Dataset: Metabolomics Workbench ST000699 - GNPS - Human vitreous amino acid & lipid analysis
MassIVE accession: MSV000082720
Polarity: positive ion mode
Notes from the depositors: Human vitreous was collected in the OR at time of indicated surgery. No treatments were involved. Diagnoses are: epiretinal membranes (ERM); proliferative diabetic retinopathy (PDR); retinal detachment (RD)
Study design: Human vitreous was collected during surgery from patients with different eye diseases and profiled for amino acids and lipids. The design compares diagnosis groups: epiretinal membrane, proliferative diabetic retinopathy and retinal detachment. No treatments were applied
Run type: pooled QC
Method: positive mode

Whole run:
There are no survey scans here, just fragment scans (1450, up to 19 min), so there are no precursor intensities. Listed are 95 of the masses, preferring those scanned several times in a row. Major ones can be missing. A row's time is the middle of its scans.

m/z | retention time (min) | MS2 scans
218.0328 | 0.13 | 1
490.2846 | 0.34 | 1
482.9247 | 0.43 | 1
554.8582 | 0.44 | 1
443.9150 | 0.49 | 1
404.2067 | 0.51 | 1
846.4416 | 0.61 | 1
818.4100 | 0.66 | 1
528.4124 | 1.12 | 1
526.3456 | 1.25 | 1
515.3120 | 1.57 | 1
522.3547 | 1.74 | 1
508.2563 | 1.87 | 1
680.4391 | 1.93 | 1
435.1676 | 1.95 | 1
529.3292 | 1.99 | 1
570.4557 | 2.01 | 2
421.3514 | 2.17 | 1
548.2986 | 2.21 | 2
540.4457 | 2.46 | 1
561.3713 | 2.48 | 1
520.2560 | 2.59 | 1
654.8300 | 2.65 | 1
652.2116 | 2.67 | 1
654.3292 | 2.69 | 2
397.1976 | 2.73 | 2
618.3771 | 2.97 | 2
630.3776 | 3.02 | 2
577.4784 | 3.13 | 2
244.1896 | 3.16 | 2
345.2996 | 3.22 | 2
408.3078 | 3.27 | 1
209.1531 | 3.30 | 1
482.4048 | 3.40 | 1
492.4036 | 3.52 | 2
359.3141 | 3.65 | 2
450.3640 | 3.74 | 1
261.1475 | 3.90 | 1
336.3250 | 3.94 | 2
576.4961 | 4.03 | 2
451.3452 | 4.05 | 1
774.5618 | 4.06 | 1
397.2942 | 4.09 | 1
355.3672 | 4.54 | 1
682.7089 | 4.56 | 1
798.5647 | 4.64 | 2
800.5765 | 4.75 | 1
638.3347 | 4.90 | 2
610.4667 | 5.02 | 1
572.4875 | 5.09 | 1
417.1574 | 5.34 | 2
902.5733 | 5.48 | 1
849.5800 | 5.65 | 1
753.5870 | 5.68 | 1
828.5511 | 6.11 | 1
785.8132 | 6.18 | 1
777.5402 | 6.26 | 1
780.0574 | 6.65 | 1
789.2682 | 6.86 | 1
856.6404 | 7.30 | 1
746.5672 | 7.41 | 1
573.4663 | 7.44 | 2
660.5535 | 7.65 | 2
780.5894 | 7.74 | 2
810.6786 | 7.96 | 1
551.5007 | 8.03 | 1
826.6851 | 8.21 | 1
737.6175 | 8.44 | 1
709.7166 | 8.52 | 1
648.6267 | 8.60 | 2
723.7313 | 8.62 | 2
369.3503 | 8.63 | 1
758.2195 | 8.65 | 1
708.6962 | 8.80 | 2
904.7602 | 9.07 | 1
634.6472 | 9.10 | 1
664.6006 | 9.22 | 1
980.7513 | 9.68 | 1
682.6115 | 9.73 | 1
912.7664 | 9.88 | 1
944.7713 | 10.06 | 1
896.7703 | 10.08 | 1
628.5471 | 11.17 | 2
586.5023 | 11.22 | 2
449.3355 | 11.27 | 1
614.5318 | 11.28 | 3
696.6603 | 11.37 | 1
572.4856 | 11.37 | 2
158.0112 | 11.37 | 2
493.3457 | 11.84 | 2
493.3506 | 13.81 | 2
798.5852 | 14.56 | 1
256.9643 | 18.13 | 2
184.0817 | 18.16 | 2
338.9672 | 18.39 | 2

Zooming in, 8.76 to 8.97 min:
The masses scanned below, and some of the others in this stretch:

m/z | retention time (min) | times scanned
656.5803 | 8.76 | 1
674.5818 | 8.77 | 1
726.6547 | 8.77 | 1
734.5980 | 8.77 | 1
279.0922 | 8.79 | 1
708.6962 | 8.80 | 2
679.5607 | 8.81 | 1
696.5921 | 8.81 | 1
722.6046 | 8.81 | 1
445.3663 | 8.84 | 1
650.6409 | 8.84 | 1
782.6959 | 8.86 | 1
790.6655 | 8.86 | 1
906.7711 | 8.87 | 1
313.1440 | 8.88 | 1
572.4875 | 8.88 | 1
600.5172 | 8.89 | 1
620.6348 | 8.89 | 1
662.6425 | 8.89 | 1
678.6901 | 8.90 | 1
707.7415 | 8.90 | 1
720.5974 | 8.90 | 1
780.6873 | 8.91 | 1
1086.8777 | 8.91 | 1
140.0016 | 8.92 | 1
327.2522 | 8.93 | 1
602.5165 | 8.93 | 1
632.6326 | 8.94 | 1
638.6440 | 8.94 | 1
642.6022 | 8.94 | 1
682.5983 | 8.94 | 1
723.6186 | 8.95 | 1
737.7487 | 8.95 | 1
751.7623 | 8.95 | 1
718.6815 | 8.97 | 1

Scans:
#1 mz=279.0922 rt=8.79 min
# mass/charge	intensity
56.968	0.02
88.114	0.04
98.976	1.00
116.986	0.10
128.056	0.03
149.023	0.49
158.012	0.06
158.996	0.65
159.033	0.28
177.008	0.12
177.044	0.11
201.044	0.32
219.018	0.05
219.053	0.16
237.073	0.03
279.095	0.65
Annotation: Reads as metal adduct ion. Confidence 0.56.

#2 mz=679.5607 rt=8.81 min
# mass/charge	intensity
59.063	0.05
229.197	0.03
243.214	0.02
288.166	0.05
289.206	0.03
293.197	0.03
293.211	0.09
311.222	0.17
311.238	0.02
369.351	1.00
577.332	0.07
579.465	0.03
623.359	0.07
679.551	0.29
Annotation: Ion formula C45H75O4+; adduct and structure open. Confidence 0.98.
Peak assignments:
- 293.211 C18H29O3+
- 311.222 C18H31O4+
- 369.351 C27H45+

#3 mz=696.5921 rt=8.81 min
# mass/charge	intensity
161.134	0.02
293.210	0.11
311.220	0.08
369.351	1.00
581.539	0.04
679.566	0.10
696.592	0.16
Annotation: C45H78NO4+; most likely C45H74O4 as [M+NH4]+. No structure assigned. Confidence 0.99.
Peak assignments:
- 293.210 C18H29O3+
- 311.220 C18H31O4+
- 369.351 C27H45+
- 679.566 C45H75O4+
- 696.592 C45H78NO4+ (precursor)

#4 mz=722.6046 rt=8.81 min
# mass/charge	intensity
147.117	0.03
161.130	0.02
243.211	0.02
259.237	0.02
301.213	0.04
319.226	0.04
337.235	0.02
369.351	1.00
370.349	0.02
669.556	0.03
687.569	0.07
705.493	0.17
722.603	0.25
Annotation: Likely the lipid CE 20:4;O2 (C47H76O4, [M+NH4]+). Confidence 0.86.
Peak assignments:
- 301.213 C20H29O2+
- 369.351 C27H45+
- 687.569 C47H75O3+
- 722.603 C47H80NO4+ (precursor)

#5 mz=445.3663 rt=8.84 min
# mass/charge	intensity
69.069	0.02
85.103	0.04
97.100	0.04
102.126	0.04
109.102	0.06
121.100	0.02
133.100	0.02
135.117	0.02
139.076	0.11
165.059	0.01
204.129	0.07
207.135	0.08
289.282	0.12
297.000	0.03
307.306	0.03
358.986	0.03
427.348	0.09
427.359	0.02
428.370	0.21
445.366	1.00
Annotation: Best ion formula, uncertain: C29H49O3+.

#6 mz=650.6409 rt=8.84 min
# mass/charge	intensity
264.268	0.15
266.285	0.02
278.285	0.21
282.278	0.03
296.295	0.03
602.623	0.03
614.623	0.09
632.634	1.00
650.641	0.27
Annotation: A weak lead: Cer 42:1;O2, C42H83NO3, [M+H]+. Confidence 0.53.
Peak assignments:
- 264.268 C18H34N+
- 278.285 C19H36N+
- 614.623 C42H80NO+
- 632.634 C42H82NO2+
- 650.641 C42H84NO3+ (precursor)

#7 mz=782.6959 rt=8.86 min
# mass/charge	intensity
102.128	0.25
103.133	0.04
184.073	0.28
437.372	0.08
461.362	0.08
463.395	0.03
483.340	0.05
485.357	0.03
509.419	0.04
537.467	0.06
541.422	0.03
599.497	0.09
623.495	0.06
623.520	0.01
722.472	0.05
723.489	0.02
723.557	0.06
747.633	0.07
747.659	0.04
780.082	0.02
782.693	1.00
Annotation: Losses from the precursor: H2O + NH3 to 747.659. Small ions: 102.128 C6H16N+.

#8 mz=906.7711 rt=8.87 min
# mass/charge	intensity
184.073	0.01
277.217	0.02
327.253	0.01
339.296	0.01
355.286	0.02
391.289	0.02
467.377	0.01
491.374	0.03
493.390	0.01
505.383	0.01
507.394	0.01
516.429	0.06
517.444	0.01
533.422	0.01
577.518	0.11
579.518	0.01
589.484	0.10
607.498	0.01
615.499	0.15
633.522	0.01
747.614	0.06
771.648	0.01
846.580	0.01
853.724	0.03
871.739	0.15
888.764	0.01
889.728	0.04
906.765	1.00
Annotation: Losses from the precursor: H2O + NH3 to 871.739. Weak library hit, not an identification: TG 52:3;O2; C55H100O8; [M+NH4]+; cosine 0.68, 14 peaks.

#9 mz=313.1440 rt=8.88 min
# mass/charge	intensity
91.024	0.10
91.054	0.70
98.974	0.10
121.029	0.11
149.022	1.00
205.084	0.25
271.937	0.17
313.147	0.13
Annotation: Likely Benzyl butyl phthalate, CCCCOC(=O)c1ccccc1C(=O)OCc1ccccc1 or a close isomer (C19H20O4, [M+H]+). Confidence 0.80. Class: Benzene and substituted derivatives.
Candidates for C19H20O4 [M+H]+, with the chance of each:
- Benzyl butyl phthalate, CCCCOC(=O)c1ccccc1C(=O)OCc1ccccc1, p=44%
- not listed, p=56%
Peak assignments:
- 91.054 C7H7+
- 121.029 C7H5O2+
- 149.022 C8H5O3+
- 205.084 C12H13O3+

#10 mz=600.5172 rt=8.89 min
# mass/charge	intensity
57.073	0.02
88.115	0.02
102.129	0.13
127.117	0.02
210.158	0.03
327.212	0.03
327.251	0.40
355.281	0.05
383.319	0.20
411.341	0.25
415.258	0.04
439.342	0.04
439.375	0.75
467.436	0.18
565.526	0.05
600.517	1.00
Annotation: Ion formula C35H70NO6+; adduct and structure open. Confidence 1.00.
Peak assignments:
- 327.251 C19H35O4+
- 355.281 C21H39O4+
- 439.375 C27H51O4+
- 600.517 C35H70NO6+ (precursor)

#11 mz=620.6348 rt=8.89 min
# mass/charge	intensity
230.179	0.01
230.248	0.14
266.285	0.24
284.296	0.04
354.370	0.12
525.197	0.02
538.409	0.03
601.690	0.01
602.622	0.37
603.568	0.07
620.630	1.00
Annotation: Ion formula C41H82NO2+; adduct and structure open. Confidence 0.98.
Peak assignments:
- 230.248 C14H32NO+
- 266.285 C18H36N+
- 284.296 C18H38NO+
- 354.370 C23H48NO+
- 602.622 C41H80NO+
- 620.630 C41H82NO2+ (precursor)

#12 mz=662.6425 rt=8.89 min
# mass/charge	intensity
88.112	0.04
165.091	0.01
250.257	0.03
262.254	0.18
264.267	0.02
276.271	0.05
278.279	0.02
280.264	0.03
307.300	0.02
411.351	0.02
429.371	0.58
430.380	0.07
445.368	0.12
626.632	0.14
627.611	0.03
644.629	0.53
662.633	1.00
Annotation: Losses from the precursor: H2O to 644.629. Ranked ion formulas (unconfirmed): C43H84NO3+ 0.85. If right, neutral C43H83NO3, [M+H]+. Under C43H84NO3+: fragments: 644.629 C43H82NO2+, 627.611 C43H79O2+, 280.264 C18H34NO+, 262.254 C18H32N+, 88.112 C5H14N+.

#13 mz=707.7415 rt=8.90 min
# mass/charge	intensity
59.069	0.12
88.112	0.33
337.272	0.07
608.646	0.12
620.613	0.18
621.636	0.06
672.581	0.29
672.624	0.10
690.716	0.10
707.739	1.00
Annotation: Losses from the precursor: NH3 to 690.716. Small ions: 88.112 C5H14N+.

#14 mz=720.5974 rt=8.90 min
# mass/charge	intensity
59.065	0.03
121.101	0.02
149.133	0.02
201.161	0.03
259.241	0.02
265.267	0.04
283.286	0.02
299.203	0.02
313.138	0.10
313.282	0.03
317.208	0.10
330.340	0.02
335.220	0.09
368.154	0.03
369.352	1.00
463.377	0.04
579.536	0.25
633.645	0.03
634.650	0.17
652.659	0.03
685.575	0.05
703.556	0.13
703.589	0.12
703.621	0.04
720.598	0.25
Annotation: Best ion formula, uncertain: C47H78NO4+. A better scan would help confirm this. Confidence 0.71.
Candidates for C47H74O4 [M+NH4]+, with the chance of each:
- CCCCCC(O)C=CC1C(=O)C=CC1CC=CCCCC(=O)OC1CCC2(C)C(=CCC3C2CCC2(C)C(C(C)CCCC(C)C)CCC32)C1, p=38%
- not listed, p=62%
Peak assignments:
- 317.208 C20H29O3+
- 335.220 C20H31O4+
- 369.352 C27H45+
- 579.536 C37H71O4+
- 720.598 C47H78NO4+ (precursor)

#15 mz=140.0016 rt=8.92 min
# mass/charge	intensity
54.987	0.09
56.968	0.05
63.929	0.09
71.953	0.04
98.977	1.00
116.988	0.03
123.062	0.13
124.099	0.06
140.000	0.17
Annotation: Reads as inorganic or metal-containing ion. Confidence 0.80.

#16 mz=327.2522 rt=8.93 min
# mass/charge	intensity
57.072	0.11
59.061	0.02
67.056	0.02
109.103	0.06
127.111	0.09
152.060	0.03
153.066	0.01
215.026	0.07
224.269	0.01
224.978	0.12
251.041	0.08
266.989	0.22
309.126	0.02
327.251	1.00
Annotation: Best ion formula, uncertain: C19H35O4+. May be an in-source fragment.

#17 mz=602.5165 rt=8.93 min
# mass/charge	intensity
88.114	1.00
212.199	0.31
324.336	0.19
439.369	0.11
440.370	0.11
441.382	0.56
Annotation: Best ion formula, uncertain: C35H70NO6+. The selected precursor is its M+2 isotope peak. Confidence 0.80.

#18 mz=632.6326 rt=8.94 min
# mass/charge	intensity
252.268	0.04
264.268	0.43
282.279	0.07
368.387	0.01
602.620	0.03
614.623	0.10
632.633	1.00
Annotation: Ion formula C42H82NO2+; adduct and structure open. Confidence 1.00.
Peak assignments:
- 252.268 C17H34N+
- 264.268 C18H34N+
- 282.279 C18H36NO+
- 602.620 C41H80NO+
- 614.623 C42H80NO+
- 632.633 C42H82NO2+ (precursor)

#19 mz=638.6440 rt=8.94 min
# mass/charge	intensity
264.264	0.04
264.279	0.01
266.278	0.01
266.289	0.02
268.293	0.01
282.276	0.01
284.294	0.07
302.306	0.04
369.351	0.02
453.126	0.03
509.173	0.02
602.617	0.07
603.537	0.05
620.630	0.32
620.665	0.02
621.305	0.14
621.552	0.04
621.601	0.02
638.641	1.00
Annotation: Likely the lipid Cer 41:0;O2 (C41H83NO3, [M+H]+). A better scan would help confirm this. Confidence 0.76.
Peak assignments:
- 284.294 C18H38NO+
- 302.306 C18H40NO2+
- 620.630 C41H82NO2+
- 638.641 C41H84NO3+ (precursor)

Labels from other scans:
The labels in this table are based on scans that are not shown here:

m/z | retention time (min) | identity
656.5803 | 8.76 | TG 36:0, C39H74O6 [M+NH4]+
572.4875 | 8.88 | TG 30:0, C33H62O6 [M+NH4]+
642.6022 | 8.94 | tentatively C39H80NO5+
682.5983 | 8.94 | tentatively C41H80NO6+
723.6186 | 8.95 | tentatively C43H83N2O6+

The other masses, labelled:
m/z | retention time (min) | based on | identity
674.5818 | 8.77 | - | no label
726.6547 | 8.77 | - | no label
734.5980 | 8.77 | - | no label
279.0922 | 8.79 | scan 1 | probably a metal adduct ion
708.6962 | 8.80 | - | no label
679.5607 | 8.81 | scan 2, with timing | probably [M+H]+ of the molecule that gives 696.5921 (C45H74O4)
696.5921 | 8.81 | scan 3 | probably C45H74O4 [M+NH4]+
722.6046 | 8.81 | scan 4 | likely CE 20:4;O2, C47H76O4 [M+NH4]+
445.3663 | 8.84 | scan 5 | tentatively C29H49O3+
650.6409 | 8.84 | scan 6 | tentatively Cer 42:1;O2, C42H83NO3 [M+H]+
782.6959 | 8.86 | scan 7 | no label
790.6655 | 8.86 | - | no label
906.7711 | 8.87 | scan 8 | no label
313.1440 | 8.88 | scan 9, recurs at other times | likely Benzyl butyl phthalate or an isomer, C19H20O4 [M+H]+, usually a lab contaminant (perhaps background, or a peak's tail)
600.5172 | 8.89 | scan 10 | C35H70NO6+
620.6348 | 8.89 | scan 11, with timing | probably [M+H-H2O]+ of the molecule that gives 638.6440 (likely Cer 41:0;O2)
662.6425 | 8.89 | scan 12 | no label
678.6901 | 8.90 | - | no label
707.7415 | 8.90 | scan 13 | no label
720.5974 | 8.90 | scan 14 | tentatively C47H78NO4+
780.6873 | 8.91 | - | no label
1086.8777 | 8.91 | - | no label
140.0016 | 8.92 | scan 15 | probably an inorganic or metal-containing ion
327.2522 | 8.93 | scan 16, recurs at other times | tentatively C19H35O4+ (perhaps background, or a peak's tail)
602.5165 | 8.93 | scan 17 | perhaps an isotope peak of C35H70NO6+
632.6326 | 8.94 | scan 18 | C42H82NO2+
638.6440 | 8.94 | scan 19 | likely Cer 41:0;O2, C41H83NO3 [M+H]+
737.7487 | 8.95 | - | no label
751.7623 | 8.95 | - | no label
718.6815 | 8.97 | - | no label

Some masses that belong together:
- At 8.81 min, 2 masses probably come from one molecule, C45H74O4: 696.5921 [M+NH4]+ and 679.5607 [M+H]+.
- At 8.94 min, 2 masses probably come from one molecule, likely Cer 41:0;O2 (C41H83NO3): 638.6440 [M+H]+ and 620.6348 [M+H-H2O]+.